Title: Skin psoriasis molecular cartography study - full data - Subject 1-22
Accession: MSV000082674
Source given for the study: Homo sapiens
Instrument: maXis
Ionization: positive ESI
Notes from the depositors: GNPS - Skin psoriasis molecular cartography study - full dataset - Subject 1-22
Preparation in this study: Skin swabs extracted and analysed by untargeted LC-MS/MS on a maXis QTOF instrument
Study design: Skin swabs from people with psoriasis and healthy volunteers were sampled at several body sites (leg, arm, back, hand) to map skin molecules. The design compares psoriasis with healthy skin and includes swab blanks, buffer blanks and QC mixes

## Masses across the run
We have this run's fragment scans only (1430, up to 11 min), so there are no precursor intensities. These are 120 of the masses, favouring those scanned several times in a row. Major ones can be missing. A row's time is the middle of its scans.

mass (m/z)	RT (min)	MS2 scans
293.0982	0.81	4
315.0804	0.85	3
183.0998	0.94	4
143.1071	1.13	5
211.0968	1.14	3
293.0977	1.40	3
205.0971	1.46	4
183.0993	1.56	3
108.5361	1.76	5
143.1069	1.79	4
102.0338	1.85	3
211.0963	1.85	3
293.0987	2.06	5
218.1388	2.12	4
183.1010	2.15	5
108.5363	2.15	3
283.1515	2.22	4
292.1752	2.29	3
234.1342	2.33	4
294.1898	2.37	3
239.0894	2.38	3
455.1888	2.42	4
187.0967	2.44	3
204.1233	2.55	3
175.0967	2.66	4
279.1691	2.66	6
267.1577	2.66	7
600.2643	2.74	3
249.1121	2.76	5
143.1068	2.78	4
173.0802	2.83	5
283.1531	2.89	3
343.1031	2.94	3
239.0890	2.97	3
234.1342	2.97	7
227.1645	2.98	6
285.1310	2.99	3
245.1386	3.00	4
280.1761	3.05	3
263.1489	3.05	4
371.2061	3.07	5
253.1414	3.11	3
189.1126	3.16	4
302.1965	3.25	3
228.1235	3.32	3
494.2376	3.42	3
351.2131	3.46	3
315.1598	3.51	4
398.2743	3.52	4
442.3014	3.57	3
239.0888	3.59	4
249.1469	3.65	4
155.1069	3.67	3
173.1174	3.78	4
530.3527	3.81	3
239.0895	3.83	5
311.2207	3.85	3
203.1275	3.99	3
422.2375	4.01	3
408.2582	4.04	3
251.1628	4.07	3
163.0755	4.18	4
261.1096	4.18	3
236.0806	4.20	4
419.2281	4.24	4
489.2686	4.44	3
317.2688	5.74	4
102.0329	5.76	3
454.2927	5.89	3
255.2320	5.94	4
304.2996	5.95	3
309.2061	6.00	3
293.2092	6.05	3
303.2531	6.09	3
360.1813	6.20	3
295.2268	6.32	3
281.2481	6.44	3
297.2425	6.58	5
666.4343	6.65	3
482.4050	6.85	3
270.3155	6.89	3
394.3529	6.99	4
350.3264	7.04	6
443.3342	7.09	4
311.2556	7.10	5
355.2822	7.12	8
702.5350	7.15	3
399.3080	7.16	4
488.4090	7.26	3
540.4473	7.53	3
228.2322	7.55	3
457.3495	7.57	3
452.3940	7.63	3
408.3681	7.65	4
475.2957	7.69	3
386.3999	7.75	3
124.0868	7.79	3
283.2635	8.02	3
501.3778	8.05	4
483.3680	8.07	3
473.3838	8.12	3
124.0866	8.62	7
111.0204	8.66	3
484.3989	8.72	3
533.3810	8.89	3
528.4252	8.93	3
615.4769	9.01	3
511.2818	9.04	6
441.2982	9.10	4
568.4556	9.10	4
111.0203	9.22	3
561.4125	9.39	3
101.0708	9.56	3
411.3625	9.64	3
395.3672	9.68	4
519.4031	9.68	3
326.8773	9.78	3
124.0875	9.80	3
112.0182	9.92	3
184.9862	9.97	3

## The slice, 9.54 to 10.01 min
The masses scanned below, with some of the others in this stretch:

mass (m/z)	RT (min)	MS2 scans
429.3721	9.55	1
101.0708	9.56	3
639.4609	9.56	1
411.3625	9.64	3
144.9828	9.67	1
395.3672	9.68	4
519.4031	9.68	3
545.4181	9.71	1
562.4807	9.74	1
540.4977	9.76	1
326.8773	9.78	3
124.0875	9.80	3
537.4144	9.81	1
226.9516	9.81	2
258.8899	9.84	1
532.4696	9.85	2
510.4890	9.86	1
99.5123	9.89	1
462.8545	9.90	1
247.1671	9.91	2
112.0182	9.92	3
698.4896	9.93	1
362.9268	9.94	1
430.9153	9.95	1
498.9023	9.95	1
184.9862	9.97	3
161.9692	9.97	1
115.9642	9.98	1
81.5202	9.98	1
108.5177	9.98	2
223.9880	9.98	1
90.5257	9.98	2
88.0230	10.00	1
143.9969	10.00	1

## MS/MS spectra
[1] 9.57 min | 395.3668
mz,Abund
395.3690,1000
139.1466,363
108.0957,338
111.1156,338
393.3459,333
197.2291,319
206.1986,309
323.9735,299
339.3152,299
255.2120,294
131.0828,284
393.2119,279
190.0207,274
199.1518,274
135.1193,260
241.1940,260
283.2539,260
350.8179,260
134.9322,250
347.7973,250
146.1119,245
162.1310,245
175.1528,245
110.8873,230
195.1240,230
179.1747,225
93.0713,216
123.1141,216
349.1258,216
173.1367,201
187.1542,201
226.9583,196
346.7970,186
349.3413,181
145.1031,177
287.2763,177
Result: Ion formula probably C29H47+. Much of the strong signal is not assigned to this ion.

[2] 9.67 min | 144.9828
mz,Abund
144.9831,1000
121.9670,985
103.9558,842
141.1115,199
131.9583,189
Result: Ion formula probably C5H2N2NaS+. Much of the strong signal is not assigned to this ion.

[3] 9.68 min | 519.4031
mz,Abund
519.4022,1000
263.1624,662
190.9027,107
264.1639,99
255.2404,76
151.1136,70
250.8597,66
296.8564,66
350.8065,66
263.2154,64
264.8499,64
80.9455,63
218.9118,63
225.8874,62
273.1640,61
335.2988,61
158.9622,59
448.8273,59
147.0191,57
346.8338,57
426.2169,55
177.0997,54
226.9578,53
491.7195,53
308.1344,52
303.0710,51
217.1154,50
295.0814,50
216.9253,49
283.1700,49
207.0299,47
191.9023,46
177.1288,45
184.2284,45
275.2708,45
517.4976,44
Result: Ion formula probably C32H55O5+. Confidence 0.57.
Assigned peaks: 519.4022: C32H55O5+ (precursor); 283.1700: C19H23O2+; 273.1640: C21H21+; 263.1624: C16H23O3+

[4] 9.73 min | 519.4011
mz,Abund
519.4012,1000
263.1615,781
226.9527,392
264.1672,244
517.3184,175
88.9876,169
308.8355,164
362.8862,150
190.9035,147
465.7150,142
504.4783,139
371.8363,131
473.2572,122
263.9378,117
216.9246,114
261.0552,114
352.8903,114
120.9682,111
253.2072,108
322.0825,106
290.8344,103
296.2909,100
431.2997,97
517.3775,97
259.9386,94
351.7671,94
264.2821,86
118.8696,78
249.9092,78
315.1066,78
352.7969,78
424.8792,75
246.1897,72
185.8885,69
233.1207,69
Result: Ion formula probably C32H55O5+. A better scan would help confirm this. Much of the strong signal is not assigned to this ion.

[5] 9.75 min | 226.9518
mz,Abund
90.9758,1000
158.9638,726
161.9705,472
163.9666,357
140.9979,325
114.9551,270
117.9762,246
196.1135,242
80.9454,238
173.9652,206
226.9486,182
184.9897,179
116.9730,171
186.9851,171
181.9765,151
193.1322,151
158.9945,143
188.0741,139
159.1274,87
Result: Reads as salt cluster ion. A better scan would help confirm this. Confidence 0.74.

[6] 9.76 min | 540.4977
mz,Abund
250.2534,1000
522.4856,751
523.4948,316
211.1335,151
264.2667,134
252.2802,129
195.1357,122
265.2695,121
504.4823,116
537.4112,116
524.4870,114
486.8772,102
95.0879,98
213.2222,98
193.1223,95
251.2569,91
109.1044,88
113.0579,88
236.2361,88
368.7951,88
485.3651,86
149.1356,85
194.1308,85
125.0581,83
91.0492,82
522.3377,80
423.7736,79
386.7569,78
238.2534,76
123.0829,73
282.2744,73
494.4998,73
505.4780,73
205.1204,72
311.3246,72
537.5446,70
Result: The ion is C33H66NO4+. Confidence 1.00.
Assigned peaks: 522.4856: C33H64NO3+ loss of H2O; 264.2667: C18H34N+; 250.2534: C17H32N+; 238.2534: C16H32N+; 236.2361: C16H30N+; 213.2222: C14H29O+; 211.1335: C12H19O3+; 193.1223: C12H17O2+

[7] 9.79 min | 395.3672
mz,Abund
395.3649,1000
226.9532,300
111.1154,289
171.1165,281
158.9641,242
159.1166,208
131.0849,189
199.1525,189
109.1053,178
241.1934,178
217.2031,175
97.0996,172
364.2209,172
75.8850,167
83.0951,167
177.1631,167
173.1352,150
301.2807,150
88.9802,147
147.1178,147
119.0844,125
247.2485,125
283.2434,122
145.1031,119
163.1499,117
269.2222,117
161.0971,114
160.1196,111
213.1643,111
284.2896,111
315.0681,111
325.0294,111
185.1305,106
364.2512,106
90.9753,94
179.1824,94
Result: By mass alone: 171.1165 C13H15+, 159.1166 C12H15+, 147.1178 C11H15+, 131.0849 C10H11+.

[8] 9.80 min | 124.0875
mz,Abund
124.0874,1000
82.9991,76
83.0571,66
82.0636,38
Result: Ion formula probably C6H10N3+. A better scan would help confirm this.

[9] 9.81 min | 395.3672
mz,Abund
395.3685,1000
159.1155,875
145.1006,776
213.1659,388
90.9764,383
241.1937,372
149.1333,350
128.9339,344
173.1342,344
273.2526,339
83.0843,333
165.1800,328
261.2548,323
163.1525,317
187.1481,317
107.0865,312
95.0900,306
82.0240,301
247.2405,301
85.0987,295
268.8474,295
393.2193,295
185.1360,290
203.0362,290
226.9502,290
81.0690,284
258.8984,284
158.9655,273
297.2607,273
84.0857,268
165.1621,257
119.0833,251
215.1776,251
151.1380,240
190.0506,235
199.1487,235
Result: Ion formula probably C29H47+. Much of the strong signal is not assigned to this ion.

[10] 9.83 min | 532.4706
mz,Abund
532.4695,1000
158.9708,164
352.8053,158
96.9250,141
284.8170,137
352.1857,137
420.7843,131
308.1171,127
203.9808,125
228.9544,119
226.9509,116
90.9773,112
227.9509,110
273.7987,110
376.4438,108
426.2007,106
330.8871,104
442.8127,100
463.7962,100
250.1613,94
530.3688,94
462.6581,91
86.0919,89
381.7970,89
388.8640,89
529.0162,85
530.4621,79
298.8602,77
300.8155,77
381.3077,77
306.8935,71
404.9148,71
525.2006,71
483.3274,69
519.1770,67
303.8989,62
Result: Ion formula probably C32H63NNaO3+. Another ion of the same compound would help confirm this. Much of the strong signal is not assigned to this ion.

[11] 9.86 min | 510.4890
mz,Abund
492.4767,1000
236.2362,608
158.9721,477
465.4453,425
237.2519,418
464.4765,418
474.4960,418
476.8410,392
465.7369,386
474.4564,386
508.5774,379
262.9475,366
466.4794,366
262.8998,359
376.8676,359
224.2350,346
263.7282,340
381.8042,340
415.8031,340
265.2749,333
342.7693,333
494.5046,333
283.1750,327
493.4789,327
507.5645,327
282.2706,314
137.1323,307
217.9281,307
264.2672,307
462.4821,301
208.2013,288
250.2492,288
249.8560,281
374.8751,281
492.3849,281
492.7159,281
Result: Ion formula probably C32H64NO3+. Much of the strong signal is not assigned to this ion.

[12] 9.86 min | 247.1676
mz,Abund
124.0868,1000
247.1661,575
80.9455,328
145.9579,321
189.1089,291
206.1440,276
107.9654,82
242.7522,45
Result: The ion is C12H19N6+. A better scan would help confirm this.

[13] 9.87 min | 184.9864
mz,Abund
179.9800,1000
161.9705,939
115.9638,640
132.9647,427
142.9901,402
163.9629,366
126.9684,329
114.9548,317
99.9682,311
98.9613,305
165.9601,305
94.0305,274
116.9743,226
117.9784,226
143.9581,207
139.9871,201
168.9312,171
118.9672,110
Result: Reads as inorganic or metal-containing ion. A better scan would help confirm this. Confidence 0.78.

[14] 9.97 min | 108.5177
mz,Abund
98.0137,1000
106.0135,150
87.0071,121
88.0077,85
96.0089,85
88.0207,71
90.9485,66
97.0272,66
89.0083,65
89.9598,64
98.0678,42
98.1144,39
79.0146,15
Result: No annotation.

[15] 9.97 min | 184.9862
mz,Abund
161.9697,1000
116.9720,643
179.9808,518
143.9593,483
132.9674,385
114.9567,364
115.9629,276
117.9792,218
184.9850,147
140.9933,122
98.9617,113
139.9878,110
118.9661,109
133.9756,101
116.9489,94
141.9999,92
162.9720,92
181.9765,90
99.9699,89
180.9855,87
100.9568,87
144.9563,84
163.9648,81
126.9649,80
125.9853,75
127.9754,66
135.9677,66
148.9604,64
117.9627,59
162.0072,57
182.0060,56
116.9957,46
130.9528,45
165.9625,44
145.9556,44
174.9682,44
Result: Reads as inorganic or metal-containing ion. Confidence 0.80.

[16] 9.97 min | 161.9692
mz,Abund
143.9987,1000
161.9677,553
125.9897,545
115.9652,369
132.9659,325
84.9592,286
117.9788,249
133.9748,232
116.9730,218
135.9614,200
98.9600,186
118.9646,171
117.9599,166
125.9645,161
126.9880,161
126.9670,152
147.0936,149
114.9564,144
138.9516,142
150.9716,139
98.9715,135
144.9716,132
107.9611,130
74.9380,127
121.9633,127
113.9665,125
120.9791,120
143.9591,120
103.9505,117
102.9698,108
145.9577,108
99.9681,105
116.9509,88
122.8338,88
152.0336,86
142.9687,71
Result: Reads as inorganic or metal-containing ion. A better scan would help confirm this. Confidence 0.77.

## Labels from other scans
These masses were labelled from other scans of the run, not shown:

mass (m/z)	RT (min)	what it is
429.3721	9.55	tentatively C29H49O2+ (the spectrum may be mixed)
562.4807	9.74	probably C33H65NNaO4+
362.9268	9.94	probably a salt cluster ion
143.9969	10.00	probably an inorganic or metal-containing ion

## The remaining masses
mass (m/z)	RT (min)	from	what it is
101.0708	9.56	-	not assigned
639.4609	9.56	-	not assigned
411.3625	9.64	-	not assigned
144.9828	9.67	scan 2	tentatively C5H2N2NaS+ (the spectrum may be mixed)
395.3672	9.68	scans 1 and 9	tentatively C29H47+ (the spectrum may be mixed)
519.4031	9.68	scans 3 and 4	tentatively C32H55O5+
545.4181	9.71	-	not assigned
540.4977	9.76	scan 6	C33H66NO4+
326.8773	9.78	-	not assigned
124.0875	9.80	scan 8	tentatively C6H10N3+
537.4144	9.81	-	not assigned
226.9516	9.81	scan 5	probably a salt cluster ion
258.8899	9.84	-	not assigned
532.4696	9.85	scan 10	tentatively C32H63NNaO3+ (the spectrum may be mixed)
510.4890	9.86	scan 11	tentatively C32H64NO3+ (the spectrum may be mixed)
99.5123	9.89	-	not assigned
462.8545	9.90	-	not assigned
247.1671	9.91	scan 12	probably C12H19N6+
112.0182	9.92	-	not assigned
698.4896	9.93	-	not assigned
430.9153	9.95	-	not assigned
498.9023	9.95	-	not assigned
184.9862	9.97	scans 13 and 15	probably an inorganic or metal-containing ion
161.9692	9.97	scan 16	probably an inorganic or metal-containing ion
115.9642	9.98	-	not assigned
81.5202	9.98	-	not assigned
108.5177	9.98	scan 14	not assigned
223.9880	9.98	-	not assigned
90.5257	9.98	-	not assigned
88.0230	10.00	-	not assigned